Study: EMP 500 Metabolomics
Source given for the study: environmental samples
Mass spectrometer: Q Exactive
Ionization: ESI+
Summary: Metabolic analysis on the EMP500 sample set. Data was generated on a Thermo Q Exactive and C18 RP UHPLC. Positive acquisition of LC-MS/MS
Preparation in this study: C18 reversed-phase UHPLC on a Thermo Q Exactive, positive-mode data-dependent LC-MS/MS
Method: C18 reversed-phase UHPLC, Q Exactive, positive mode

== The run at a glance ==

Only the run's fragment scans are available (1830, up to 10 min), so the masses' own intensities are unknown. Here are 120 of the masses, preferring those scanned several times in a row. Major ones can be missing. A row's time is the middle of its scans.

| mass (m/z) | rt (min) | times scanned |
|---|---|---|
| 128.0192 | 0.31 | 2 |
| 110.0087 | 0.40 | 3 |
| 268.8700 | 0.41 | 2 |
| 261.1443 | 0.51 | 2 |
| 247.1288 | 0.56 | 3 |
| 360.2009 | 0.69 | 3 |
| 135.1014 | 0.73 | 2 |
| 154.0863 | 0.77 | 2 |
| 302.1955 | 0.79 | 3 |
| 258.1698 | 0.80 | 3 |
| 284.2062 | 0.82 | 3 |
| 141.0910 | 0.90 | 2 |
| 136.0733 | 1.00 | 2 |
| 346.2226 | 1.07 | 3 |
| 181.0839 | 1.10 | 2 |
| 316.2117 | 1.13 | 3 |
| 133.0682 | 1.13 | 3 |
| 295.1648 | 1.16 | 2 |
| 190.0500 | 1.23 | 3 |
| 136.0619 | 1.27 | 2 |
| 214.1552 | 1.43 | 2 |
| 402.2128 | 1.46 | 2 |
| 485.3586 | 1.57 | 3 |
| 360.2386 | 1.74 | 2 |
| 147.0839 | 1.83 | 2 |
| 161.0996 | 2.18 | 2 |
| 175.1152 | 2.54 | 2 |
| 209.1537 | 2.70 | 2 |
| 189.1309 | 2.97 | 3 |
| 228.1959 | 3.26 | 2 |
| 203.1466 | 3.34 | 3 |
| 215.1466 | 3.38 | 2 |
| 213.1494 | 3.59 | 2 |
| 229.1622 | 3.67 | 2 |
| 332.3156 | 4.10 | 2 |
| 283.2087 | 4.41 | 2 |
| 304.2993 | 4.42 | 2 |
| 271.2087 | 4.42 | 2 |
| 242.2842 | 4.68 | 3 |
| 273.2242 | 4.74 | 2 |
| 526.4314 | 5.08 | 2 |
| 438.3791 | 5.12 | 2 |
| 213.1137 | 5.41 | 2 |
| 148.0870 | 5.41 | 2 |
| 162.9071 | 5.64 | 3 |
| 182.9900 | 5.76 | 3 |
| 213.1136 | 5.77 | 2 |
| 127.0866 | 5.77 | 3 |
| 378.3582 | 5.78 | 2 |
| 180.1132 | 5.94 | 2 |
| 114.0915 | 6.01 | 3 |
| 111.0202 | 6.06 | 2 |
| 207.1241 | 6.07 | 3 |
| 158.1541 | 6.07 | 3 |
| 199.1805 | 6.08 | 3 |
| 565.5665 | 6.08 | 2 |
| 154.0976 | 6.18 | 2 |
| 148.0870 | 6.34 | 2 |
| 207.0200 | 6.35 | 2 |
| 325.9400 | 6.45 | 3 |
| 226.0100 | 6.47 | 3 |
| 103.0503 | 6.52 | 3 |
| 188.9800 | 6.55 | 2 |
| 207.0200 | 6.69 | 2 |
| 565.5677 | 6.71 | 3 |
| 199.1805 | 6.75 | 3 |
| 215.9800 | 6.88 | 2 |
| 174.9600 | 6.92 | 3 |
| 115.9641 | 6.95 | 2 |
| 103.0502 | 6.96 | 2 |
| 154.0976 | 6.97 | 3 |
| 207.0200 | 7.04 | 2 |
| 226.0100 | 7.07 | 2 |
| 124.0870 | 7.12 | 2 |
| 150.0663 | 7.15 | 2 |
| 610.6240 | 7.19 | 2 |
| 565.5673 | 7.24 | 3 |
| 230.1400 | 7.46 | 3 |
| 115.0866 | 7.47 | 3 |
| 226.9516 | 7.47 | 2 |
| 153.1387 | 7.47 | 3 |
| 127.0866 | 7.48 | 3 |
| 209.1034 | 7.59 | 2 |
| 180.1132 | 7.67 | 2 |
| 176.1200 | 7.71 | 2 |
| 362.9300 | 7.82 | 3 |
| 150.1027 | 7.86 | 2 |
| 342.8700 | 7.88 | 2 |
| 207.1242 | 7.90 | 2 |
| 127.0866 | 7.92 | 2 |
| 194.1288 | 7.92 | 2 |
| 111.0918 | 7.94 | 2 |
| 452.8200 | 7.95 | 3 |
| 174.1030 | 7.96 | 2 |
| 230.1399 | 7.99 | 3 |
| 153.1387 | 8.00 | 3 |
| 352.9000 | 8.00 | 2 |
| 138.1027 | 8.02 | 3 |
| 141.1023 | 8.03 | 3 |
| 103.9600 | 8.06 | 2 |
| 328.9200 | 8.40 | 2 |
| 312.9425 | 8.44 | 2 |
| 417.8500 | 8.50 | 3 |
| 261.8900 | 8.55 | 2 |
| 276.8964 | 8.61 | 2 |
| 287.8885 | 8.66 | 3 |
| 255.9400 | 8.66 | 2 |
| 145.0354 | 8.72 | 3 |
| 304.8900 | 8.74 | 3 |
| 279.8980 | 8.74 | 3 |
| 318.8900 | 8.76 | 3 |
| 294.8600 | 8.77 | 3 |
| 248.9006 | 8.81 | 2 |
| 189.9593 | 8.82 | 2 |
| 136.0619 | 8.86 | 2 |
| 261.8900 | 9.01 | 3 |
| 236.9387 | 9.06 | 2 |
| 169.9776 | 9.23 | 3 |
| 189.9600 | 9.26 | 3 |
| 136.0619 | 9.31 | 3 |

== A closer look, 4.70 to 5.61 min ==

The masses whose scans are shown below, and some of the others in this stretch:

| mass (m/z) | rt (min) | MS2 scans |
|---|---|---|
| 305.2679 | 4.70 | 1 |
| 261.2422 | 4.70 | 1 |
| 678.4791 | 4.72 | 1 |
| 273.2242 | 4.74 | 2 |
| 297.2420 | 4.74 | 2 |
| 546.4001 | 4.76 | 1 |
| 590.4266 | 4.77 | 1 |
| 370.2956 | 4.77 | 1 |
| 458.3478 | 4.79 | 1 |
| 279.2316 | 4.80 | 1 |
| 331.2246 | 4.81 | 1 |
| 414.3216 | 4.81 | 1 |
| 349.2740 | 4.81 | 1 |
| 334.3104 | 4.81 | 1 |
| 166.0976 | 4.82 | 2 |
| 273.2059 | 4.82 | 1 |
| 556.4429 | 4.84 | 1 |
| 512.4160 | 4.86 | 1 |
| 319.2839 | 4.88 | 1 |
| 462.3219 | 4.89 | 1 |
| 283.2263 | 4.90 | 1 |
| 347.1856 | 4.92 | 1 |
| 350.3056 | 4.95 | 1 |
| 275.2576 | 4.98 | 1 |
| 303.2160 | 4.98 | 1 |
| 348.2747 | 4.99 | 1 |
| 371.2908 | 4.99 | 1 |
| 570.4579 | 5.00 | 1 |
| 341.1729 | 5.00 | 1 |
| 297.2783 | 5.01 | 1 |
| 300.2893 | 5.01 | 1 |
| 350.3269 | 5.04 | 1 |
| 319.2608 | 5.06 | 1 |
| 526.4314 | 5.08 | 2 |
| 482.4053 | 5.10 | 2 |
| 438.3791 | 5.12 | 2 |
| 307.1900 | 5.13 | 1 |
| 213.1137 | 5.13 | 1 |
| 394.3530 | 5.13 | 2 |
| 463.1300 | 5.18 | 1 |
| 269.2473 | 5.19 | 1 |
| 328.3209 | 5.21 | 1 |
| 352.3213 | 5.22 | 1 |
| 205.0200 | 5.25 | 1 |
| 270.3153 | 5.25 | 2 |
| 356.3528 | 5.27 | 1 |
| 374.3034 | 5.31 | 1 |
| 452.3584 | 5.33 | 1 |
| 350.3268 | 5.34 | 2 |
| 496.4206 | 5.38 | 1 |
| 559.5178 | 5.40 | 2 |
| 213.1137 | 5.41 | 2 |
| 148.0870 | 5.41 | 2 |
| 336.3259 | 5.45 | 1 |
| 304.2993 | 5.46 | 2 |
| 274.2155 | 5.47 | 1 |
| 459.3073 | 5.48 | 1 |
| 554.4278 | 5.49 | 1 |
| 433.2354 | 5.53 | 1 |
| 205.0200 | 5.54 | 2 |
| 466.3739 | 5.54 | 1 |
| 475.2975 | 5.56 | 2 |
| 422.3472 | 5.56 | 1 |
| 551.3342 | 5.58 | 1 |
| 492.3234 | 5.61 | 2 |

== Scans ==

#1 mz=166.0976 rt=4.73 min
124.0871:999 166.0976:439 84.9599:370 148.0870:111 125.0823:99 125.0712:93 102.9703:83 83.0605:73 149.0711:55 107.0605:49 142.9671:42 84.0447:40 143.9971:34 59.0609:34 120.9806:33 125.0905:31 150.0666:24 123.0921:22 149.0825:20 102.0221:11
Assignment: C8H12N3O+; most likely C8H11N3O as [M+H]+. No structure assigned. (p = 0.87).
Candidates for C8H11N3O [M+H]+, with the chance of each:
- N-(2,4-diaminophenyl)acetamide, CC(=O)Nc1ccc(N)cc1N 0.08
- CC(=O)Nc1cnc(C)nc1C (in silico) 0.05
- N-(2,5-dimethylpyrimidin-4-yl)acetamide, CC(=O)Nc1nc(C)ncc1C (in silico) 0.03
- none of these 0.84
Peak assignments:
- 83.0605: C4H7N2+
- 84.0447: C4H6NO+
- 107.0605: C6H7N2+
- 124.0871: C6H10N3+
- 125.0712: C6H9N2O+
- 148.0870: C8H10N3+
- 149.0711: C8H9N2O+
- 166.0976: C8H12N3O+ precursor

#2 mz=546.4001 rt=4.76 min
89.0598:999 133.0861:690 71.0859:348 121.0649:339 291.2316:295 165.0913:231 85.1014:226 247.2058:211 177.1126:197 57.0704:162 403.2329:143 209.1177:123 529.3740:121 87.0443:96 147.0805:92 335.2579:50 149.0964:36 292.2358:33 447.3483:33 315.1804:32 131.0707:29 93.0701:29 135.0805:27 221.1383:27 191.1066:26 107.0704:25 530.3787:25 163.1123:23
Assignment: Tentatively CCCCCCCCCc1ccc(OCCOCCOCCOCCOCCOCCOCCO)cc1 or a related isomer (C29H52O8, [M+NH4]+). (p = 0.52). Likely class: Benzene and substituted derivatives.
Candidates for C29H52O8 [M+NH4]+, with the chance of each:
- CCCCCCCCCc1ccc(OCCOCCOCCOCCOCCOCCOCCO)cc1 0.22
- CCCCCCC(C)(C)c1ccc(OCCOCCOCCOCCOCCOCCOCCO)cc1 0.18
- none of these 0.60
Peak assignments:
- 57.0704: C4H9+
- 71.0859: C5H11+
- 85.1014: C6H13+
- 87.0443: C4H7O2+
- 121.0649: C8H9O+
- 147.0805: C10H11O+
- 165.0913: C10H13O2+
- 209.1177: C12H17O3+
- 247.2058: C17H27O+
- 291.2316: C19H31O2+
- 403.2329: C20H35O8+
- 529.3740: C29H53O8+

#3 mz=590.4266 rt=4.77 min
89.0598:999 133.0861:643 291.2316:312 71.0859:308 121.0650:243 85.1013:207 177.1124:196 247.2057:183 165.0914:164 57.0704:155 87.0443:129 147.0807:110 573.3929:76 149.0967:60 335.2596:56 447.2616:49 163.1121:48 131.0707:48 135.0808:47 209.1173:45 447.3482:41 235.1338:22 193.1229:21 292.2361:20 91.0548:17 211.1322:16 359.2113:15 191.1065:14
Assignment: Tentatively CCCCCCCCCc1ccc(OCCOCCOCCOCCOCCOCCOCCOCCO)cc1 or a related isomer (C31H56O9, [M+NH4]+). (p = 0.52). Likely class: Phenol ethers.
Candidates for C31H56O9 [M+NH4]+, with the chance of each:
- CCCCCCCCCc1ccc(OCCOCCOCCOCCOCCOCCOCCOCCO)cc1 0.30
- CCCCCCC(C)(C)c1ccc(OCCOCCOCCOCCOCCOCCOCCOCCO)cc1 0.20
- none of these 0.50
Peak assignments:
- 57.0704: C4H9+
- 71.0859: C5H11+
- 85.1013: C6H13+
- 87.0443: C4H7O2+
- 121.0650: C8H9O+
- 131.0707: C6H11O3+
- 135.0808: C9H11O+
- 147.0807: C10H11O+
- 149.0967: C10H13O+
- 163.1121: C11H15O+
- 165.0914: C10H13O2+
- 209.1173: C12H17O3+
- 247.2057: C17H27O+
- 291.2316: C19H31O2+
- 447.2616: C22H39O9+
- 447.3482: C28H47O4+

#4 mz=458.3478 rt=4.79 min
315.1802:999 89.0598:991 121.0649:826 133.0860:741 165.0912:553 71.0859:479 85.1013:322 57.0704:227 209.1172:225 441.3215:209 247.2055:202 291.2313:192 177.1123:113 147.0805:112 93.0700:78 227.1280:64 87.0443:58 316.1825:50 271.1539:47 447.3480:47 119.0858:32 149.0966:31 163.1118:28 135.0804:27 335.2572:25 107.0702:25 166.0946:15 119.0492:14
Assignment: C25H48NO6+; most likely C25H44O6 as [M+NH4]+. No structure assigned. (p = 0.99). Likely class: Benzene and substituted derivatives.
Candidates for C25H44O6 [M+NH4]+, with the chance of each:
- CCCCCCC(C)(C)c1ccc(OCCOCCOCCOCCOCCO)cc1 0.28
- CCCCCCCCCc1ccc(OCCOCCOCCOCCOCCO)cc1 0.14
- none of these 0.58
Peak assignments:
- 57.0704: C4H9+
- 71.0859: C5H11+
- 85.1013: C6H13+
- 87.0443: C4H7O2+
- 93.0700: C7H9+
- 121.0649: C8H9O+
- 147.0805: C10H11O+
- 165.0912: C10H13O2+
- 209.1172: C12H17O3+
- 227.1280: C12H19O4+
- 247.2055: C17H27O+
- 271.1539: C14H23O5+
- 315.1802: C16H27O6+
- 441.3215: C25H45O6+

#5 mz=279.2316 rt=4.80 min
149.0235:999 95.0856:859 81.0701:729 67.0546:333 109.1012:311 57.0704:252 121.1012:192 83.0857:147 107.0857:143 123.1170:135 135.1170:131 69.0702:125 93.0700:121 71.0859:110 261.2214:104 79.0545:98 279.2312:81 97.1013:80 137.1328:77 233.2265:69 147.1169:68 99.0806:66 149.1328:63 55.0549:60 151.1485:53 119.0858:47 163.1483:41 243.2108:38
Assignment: Ion formula C18H31O2+; adduct and structure open. (p = 1.00). Likely class: Fatty Acyls.
Peak assignments:
- 55.0549: C4H7+
- 57.0704: C4H9+
- 67.0546: C5H7+
- 69.0702: C5H9+
- 71.0859: C5H11+
- 79.0545: C6H7+
- 81.0701: C6H9+
- 83.0857: C6H11+
- 93.0700: C7H9+
- 95.0856: C7H11+
- 97.1013: C7H13+
- 99.0806: C6H11O+
- 107.0857: C8H11+
- 109.1012: C8H13+
- 119.0858: C9H11+
- 121.1012: C9H13+
- 123.1170: C9H15+
- 135.1170: C10H15+
- 137.1328: C10H17+
- 147.1169: C11H15+
- 149.1328: C11H17+
- 151.1485: C11H19+
- 163.1483: C12H19+
- 233.2265: C17H29+
- 261.2214: C18H29O+
- 279.2312: C18H31O2+ precursor

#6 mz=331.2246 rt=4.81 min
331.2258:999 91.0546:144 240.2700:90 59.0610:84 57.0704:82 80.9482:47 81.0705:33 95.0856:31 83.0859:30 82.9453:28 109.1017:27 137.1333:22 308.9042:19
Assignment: Best ion formula, uncertain: C19H32NaO3+. Another ion of the same compound would help confirm this. (p = 0.65).
Peak assignments:
- 57.0704: C4H9+
- 81.0705: C6H9+
- 83.0859: C6H11+
- 91.0546: C7H7+
- 95.0856: C7H11+
- 109.1017: C8H13+
- 137.1333: C10H17+
- 331.2258: C19H32NaO3+ precursor

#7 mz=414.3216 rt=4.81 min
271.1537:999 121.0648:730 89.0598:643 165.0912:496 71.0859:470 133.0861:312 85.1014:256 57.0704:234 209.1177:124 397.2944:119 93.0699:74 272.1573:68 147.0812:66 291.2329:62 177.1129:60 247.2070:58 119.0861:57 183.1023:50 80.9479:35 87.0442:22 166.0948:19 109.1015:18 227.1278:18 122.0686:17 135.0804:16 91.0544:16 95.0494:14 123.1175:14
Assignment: Tentatively nonoxynol 4, CCCCCCCCCc1ccc(OCCOCCOCCOCCO)cc1 or a related isomer (C23H40O5, [M+NH4]+). (p = 0.51).
Peak assignments:
- 57.0704: C4H9+
- 71.0859: C5H11+
- 85.1014: C6H13+
- 93.0699: C7H9+
- 119.0861: C9H11+
- 121.0648: C8H9O+
- 147.0812: C10H11O+
- 165.0912: C10H13O2+
- 183.1023: C10H15O3+
- 209.1177: C12H17O3+
- 271.1537: C14H23O5+
- 397.2944: C23H41O5+

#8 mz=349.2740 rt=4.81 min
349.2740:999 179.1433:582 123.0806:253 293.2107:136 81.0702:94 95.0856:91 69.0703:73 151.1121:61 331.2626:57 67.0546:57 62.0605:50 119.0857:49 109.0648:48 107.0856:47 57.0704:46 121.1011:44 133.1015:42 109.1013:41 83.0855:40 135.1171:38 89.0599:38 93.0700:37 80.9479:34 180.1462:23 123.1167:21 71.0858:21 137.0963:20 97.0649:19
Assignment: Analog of FA 18:3;O; mass difference +54.0470, +C4H6. Formula C22H36O3, [M+H]+. Treat the relationship as a lead only.
Peak assignments:
- 67.0546: C5H7+
- 69.0703: C5H9+
- 71.0858: C5H11+
- 81.0702: C6H9+
- 83.0855: C6H11+
- 93.0700: C7H9+
- 95.0856: C7H11+
- 97.0649: C6H9O+
- 107.0856: C8H11+
- 109.0648: C7H9O+
- 109.1013: C8H13+
- 119.0857: C9H11+
- 121.1011: C9H13+
- 123.1167: C9H15+
- 133.1015: C10H13+
- 135.1171: C10H15+
- 137.0963: C9H13O+
- 151.1121: C10H15O+
- 179.1433: C12H19O+
- 331.2626: C22H35O2+
- 349.2740: C22H37O3+ precursor

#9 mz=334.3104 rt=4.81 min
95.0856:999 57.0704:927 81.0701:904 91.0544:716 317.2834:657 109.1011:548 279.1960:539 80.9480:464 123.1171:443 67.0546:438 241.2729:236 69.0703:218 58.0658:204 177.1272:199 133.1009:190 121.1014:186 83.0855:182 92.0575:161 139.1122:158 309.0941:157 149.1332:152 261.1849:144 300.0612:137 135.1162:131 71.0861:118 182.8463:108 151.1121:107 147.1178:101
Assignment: Ion formula C22H40NO+; adduct and structure open. (p = 1.00).
Peak assignments:
- 57.0704: C4H9+
- 67.0546: C5H7+
- 69.0703: C5H9+
- 71.0861: C5H11+
- 81.0701: C6H9+
- 83.0855: C6H11+
- 91.0544: C7H7+
- 95.0856: C7H11+
- 109.1011: C8H13+
- 121.1014: C9H13+
- 123.1171: C9H15+
- 133.1009: C10H13+
- 135.1162: C10H15+
- 139.1122: C9H15O+
- 147.1178: C11H15+
- 149.1332: C11H17+
- 151.1121: C10H15O+
- 177.1272: C12H17O+
- 317.2834: C22H37O+

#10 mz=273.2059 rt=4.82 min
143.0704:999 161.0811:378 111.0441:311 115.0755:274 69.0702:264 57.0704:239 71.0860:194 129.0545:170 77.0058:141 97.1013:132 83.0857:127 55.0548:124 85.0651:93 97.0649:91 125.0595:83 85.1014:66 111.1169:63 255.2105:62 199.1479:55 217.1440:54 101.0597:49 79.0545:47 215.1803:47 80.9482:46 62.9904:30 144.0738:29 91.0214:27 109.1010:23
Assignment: C15H29O4+; most likely C15H28O4 as [M+H]+. No structure assigned. (p = 0.97). Likely class: Fatty Acyls.
Peak assignments:
- 55.0548: C4H7+
- 57.0704: C4H9+
- 69.0702: C5H9+
- 71.0860: C5H11+
- 79.0545: C6H7+
- 83.0857: C6H11+
- 85.0651: C5H9O+
- 85.1014: C6H13+
- 97.0649: C6H9O+
- 97.1013: C7H13+
- 101.0597: C5H9O2+
- 111.0441: C6H7O2+
- 111.1169: C8H15+
- 115.0755: C6H11O2+
- 125.0595: C7H9O2+
- 129.0545: C6H9O3+
- 143.0704: C7H11O3+
- 161.0811: C7H13O4+
- 217.1440: C11H21O4+

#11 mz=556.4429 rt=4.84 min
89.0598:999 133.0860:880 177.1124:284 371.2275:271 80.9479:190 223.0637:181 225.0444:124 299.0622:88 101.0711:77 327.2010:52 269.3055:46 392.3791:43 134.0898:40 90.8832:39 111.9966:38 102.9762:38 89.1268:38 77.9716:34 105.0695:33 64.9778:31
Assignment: [M+NH4]+ of C28H58O9; probably Octaethylene glycol monododecyl ether, CCCCCCCCCCCCOCCOCCOCCOCCOCCOCCOCCOCCO or a near isomer. (p = 0.72). Likely class: Organooxygen compounds.
Peak assignments:
- 89.0598: C4H9O2+
- 133.0860: C6H13O3+
- 177.1124: C8H17O4+
- 327.2010: C14H31O8+
- 371.2275: C16H35O9+

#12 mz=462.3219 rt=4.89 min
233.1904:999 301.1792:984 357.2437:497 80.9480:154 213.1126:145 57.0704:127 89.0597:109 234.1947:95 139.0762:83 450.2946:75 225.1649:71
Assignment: Best ion formula, uncertain: C27H44NO5+. (p = 0.61).
Peak assignments:
- 57.0704: C4H9+
- 139.0762: C8H11O2+
- 213.1126: C11H17O4+
- 225.1649: C17H21+
- 233.1904: C16H25O+
- 301.1792: C19H25O3+
- 357.2437: C23H33O3+

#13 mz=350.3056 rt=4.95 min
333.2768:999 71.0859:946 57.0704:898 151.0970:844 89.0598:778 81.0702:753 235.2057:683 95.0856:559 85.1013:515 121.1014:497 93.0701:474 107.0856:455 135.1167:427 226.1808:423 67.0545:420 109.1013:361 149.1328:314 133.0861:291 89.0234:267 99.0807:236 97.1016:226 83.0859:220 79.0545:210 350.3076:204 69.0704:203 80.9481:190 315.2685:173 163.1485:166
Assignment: Ion formula C22H40NO2+; adduct and structure open. (p = 1.00).
Peak assignments:
- 57.0704: C4H9+
- 67.0545: C5H7+
- 69.0704: C5H9+
- 71.0859: C5H11+
- 79.0545: C6H7+
- 81.0702: C6H9+
- 83.0859: C6H11+
- 85.1013: C6H13+
- 93.0701: C7H9+
- 95.0856: C7H11+
- 97.1016: C7H13+
- 99.0807: C6H11O+
- 107.0856: C8H11+
- 109.1013: C8H13+
- 121.1014: C9H13+
- 135.1167: C10H15+
- 149.1328: C11H17+
- 163.1485: C12H19+
- 226.1808: C13H24NO2+
- 235.2057: C16H27O+
- 315.2685: C22H35O+
- 350.3076: C22H40NO2+ precursor

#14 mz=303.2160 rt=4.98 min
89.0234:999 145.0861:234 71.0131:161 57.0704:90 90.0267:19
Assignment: Tentatively dibutyl 2-butoxybutanedioate, CCCCOC(=O)CC(OCCCC)C(=O)OCCCC (C16H30O5, [M+H]+). (p = 0.60).
Candidates for C16H30O5 [M+H]+, with the chance of each:
- dibutyl 2-butoxybutanedioate, CCCCOC(=O)CC(OCCCC)C(=O)OCCCC 0.60
- bis(2-methylpropyl) 2-(2-methylpropoxy)butanedioate, CC(C)COC(=O)CC(OCC(C)C)C(=O)OCC(C)C 0.09
- none of these 0.31
Peak assignments:
- 57.0704: C4H9+
- 71.0131: C3H3O2+
- 89.0234: C3H5O3+
- 145.0861: C7H13O3+

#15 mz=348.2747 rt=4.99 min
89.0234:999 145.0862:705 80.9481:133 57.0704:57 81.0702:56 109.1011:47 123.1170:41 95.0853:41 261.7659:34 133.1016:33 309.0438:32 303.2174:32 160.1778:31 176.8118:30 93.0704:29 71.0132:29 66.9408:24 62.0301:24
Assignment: C18H38NO5+; most likely C18H34O5 as [M+NH4]+. No structure assigned. (p = 0.91).
Peak assignments:
- 57.0704: C4H9+
- 81.0702: C6H9+
- 89.0234: C3H5O3+
- 95.0853: C7H11+
- 109.1011: C8H13+
- 123.1170: C9H15+
- 145.0862: C7H13O3+

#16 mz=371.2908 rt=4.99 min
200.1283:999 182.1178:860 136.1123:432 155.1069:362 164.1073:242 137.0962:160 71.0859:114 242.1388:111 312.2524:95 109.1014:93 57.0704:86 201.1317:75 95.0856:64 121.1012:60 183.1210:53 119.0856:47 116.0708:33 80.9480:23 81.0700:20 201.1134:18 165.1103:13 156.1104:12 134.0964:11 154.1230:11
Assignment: Ion formula C20H39N2O4+; adduct and structure open. (p = 1.00). Likely class: Fatty Acyls.
Peak assignments:
- 57.0704: C4H9+
- 71.0859: C5H11+
- 95.0856: C7H11+
- 109.1014: C8H13+
- 119.0856: C9H11+
- 121.1012: C9H13+
- 136.1123: C9H14N+
- 137.0962: C9H13O+
- 155.1069: C9H15O2+
- 164.1073: C10H14NO+
- 182.1178: C10H16NO2+
- 200.1283: C10H18NO3+
- 242.1388: C12H20NO4+
- 312.2524: C18H34NO3+

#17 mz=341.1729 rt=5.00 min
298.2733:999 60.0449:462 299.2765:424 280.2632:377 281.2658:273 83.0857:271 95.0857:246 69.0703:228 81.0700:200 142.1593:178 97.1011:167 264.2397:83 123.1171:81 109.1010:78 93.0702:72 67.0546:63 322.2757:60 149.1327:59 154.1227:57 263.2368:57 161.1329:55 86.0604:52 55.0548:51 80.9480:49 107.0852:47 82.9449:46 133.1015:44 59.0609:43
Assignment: Appears at about the same time as scan 14, and the two masses fit one molecule, C16H30O5, as [M+H]+ there and [M+K]+ here. That would make the ion C16H30KO5+.

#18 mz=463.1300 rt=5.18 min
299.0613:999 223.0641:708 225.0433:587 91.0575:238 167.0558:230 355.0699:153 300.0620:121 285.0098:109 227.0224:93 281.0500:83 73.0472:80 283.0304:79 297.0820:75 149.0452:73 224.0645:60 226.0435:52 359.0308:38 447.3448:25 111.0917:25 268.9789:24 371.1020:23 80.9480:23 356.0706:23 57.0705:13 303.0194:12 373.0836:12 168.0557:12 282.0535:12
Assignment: Reads as siloxane background ion. (p = 0.92)

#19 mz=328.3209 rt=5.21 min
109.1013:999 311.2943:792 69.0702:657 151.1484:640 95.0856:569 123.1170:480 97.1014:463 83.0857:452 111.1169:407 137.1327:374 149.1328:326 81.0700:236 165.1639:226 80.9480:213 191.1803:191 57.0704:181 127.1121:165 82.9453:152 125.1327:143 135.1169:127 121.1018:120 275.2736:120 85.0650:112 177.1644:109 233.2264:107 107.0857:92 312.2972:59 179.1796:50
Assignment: C20H42NO2+; most likely C20H38O2 as [M+NH4]+. No structure assigned. (p = 0.96).
Peak assignments:
- 57.0704: C4H9+
- 69.0702: C5H9+
- 81.0700: C6H9+
- 83.0857: C6H11+
- 85.0650: C5H9O+
- 95.0856: C7H11+
- 97.1014: C7H13+
- 107.0857: C8H11+
- 109.1013: C8H13+
- 111.1169: C8H15+
- 121.1018: C9H13+
- 123.1170: C9H15+
- 125.1327: C9H17+
- 127.1121: C8H15O+
- 135.1169: C10H15+
- 137.1327: C10H17+
- 149.1328: C11H17+
- 151.1484: C11H19+
- 165.1639: C12H21+
- 177.1644: C13H21+
- 179.1796: C13H23+
- 233.2264: C17H29+
- 275.2736: C20H35+
- 311.2943: C20H39O2+

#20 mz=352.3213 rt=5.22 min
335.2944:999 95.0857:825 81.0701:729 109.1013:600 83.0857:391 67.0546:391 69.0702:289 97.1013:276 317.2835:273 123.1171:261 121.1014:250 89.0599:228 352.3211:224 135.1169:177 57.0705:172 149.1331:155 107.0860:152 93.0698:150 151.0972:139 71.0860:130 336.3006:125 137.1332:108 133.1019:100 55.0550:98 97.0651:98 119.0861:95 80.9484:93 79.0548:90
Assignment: Ion formula C22H42NO2+; adduct and structure open. (p = 1.00).
Peak assignments:
- 55.0550: C4H7+
- 57.0705: C4H9+
- 67.0546: C5H7+
- 69.0702: C5H9+
- 71.0860: C5H11+
- 79.0548: C6H7+
- 81.0701: C6H9+
- 83.0857: C6H11+
- 93.0698: C7H9+
- 95.0857: C7H11+
- 97.0651: C6H9O+
- 97.1013: C7H13+
- 107.0860: C8H11+
- 109.1013: C8H13+
- 119.0861: C9H11+
- 121.1014: C9H13+
- 123.1171: C9H15+
- 133.1019: C10H13+
- 135.1169: C10H15+
- 137.1332: C10H17+
- 149.1331: C11H17+
- 317.2835: C22H37O+
- 335.2944: C22H39O2+
- 352.3211: C22H42NO2+ precursor

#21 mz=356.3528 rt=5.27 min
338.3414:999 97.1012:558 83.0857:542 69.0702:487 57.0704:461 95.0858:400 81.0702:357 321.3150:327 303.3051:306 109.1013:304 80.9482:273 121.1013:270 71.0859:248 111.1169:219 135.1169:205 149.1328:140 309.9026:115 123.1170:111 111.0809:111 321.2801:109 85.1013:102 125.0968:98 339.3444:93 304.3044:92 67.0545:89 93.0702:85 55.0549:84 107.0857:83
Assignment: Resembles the [M+H]+ spectrum of FA 22:1 (m/z 339.3258); the precursor differs by +H3N. That gives C22H46NO2+. Most simply ammonia added, most simply the ammonium adduct of the same compound, position undetermined. The scaffold is a hypothesis.
Peak assignments:
- 55.0549: C4H7+
- 57.0704: C4H9+
- 67.0545: C5H7+
- 69.0702: C5H9+
- 71.0859: C5H11+
- 81.0702: C6H9+
- 83.0857: C6H11+
- 85.1013: C6H13+
- 93.0702: C7H9+
- 95.0858: C7H11+
- 97.1012: C7H13+
- 107.0857: C8H11+
- 109.1013: C8H13+
- 111.0809: C7H11O+
- 111.1169: C8H15+
- 121.1013: C9H13+
- 123.1170: C9H15+
- 135.1169: C10H15+
- 149.1328: C11H17+
- 303.3051: C22H39+
- 321.3150: C22H41O+
- 338.3414: C22H44NO+

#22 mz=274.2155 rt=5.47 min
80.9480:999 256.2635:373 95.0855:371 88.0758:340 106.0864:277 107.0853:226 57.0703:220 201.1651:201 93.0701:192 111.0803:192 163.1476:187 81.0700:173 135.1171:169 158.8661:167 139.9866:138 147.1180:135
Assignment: Small ions: 163.1476 C12H19+, 135.1171 C10H15+, 107.0853 C8H11+, 95.0855 C7H11+, 93.0701 C7H9+, 88.0758 C4H10NO+, 81.0700 C6H9+, 57.0703 C4H9+.

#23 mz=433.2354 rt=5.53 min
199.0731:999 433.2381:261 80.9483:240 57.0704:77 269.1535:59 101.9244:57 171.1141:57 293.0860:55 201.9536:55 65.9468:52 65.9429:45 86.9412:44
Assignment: C26H34NaO4+; most likely C26H34O4 as [M+Na]+. No structure assigned. Another ion of the same compound would help confirm this. (p = 0.93).
Peak assignments:
- 57.0704: C4H9+
- 199.0731: C11H12NaO2+
- 269.1535: C18H21O2+
- 433.2381: C26H34NaO4+ precursor

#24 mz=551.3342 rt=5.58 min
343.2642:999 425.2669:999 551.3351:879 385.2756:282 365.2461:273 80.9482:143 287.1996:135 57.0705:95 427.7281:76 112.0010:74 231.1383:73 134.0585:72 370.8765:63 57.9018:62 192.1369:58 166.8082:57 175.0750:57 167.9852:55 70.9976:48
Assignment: C32H48NaO6+; most likely C32H48O6 as [M+Na]+. No structure assigned. (p = 0.93).
Peak assignments:
- 57.0705: C4H9+
- 175.0750: C11H11O2+
- 231.1383: C15H19O2+
- 343.2642: C23H35O2+
- 385.2756: C25H37O3+
- 551.3351: C32H48NaO6+ precursor

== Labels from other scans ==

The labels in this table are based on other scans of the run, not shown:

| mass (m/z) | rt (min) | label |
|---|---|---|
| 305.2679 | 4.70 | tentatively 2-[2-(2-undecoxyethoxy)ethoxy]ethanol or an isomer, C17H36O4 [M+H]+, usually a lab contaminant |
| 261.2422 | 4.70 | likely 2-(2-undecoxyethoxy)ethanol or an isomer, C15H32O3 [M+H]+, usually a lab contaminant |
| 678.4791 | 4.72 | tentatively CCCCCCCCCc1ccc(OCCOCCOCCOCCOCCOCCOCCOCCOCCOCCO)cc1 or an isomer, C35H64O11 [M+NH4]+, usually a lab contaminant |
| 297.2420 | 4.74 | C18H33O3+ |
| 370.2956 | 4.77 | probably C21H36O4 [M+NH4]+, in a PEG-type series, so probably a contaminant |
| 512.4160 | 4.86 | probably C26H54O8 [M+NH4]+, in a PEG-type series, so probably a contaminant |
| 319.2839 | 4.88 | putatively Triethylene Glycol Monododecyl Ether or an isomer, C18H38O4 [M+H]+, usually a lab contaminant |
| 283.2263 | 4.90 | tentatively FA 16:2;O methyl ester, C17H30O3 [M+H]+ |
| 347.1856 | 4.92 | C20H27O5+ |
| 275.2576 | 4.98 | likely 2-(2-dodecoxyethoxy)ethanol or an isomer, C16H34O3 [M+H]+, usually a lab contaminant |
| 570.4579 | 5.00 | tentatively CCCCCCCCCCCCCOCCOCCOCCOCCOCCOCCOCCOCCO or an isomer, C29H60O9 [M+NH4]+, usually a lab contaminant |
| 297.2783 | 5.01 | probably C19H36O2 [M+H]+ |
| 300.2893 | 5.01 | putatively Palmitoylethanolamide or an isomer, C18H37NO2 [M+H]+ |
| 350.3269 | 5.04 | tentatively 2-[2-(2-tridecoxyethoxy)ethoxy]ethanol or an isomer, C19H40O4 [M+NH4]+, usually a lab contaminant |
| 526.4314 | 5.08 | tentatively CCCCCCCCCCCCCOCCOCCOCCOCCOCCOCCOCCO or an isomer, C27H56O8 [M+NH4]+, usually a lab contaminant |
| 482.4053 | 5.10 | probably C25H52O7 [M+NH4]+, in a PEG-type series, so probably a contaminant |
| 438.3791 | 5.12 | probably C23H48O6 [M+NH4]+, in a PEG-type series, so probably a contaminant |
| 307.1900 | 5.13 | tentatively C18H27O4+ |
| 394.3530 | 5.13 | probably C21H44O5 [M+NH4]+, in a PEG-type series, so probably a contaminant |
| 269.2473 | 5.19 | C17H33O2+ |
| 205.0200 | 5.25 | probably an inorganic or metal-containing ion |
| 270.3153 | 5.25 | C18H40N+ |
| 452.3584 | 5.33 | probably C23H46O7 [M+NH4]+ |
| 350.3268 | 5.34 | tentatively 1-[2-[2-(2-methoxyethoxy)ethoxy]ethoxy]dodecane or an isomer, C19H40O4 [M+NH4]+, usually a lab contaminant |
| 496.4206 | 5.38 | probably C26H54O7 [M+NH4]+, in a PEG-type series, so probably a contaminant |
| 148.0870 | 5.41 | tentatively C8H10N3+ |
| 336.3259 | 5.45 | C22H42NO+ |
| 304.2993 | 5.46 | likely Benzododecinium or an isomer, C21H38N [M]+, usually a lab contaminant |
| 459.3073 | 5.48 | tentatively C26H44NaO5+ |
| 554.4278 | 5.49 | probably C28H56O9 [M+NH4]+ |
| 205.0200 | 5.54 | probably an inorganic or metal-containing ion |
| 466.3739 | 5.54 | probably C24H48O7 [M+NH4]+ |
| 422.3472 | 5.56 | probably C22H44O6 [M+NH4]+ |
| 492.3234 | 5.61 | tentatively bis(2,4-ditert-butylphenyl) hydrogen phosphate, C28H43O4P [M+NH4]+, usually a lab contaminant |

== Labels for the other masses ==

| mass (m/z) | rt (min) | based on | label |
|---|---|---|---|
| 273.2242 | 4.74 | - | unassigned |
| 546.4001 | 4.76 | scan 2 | tentatively CCCCCCCCCc1ccc(OCCOCCOCCOCCOCCOCCOCCO)cc1 or an isomer, C29H52O8 [M+NH4]+, usually a lab contaminant |
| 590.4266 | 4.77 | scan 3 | tentatively CCCCCCCCCc1ccc(OCCOCCOCCOCCOCCOCCOCCOCCO)cc1 or an isomer, C31H56O9 [M+NH4]+, usually a lab contaminant |
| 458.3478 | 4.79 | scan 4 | probably C25H44O6 [M+NH4]+, in a PEG-type series, so probably a contaminant |
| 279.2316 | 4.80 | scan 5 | C18H31O2+ |
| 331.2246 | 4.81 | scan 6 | tentatively C19H32NaO3+ |
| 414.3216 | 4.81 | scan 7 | tentatively nonoxynol 4 or an isomer, C23H40O5 [M+NH4]+, usually a lab contaminant |
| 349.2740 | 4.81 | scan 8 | probably C22H36O3 [M+H]+ |
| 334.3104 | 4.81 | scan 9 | C22H40NO+ |
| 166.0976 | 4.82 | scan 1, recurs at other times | probably C8H11N3O [M+H]+ (perhaps background, or a peak's tail) |
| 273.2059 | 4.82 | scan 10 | probably C15H28O4 [M+H]+ |
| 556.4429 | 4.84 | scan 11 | likely Octaethylene glycol monododecyl ether or an isomer, C28H58O9 [M+NH4]+, usually a lab contaminant |
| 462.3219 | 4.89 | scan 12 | tentatively C27H44NO5+ |
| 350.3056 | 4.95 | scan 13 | C22H40NO2+ |
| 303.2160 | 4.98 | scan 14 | tentatively dibutyl 2-butoxybutanedioate, C16H30O5 [M+H]+, usually a lab contaminant |
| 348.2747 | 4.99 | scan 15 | probably C18H34O5 [M+NH4]+ |
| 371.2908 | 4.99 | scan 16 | C20H39N2O4+ |
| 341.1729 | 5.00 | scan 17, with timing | probably [M+K]+ of the molecule that gives 303.2160 (tentatively dibutyl 2-butoxybutanedioate), usually a lab contaminant |
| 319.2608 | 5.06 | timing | probably [M+Na]+ of the molecule that gives 297.2783 (C19H36O2) |
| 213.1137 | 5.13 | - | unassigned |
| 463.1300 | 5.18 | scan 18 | probably a siloxane background ion |
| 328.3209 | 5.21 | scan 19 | probably C20H38O2 [M+NH4]+ |
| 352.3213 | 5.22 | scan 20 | C22H42NO2+ |
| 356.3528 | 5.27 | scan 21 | C22H46NO2+ |
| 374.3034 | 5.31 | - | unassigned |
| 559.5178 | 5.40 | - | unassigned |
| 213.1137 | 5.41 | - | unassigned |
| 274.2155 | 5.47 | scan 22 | unassigned |
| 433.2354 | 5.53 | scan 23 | probably C26H34O4 [M+Na]+ |
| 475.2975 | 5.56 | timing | probably [M+H]+ of the molecule that gives 492.3234 (C28H43O4P), usually a lab contaminant |
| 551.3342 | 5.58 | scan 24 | probably C32H48O6 [M+Na]+ |

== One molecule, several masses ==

- At 4.98 min, 2 masses probably come from one molecule, tentatively dibutyl 2-butoxybutanedioate (C16H30O5), usually a lab contaminant: 303.2160 [M+H]+ and 341.1729 [M+K]+.
- At 5.01 min, 2 masses probably come from one molecule, C19H36O2: 297.2783 [M+H]+ and 319.2608 [M+Na]+.
- At 5.61 min, 2 masses probably come from one molecule, tentatively bis(2,4-ditert-butylphenyl) hydrogen phosphate (C28H43O4P), usually a lab contaminant: 492.3234 [M+NH4]+ and 475.2975 [M+H]+.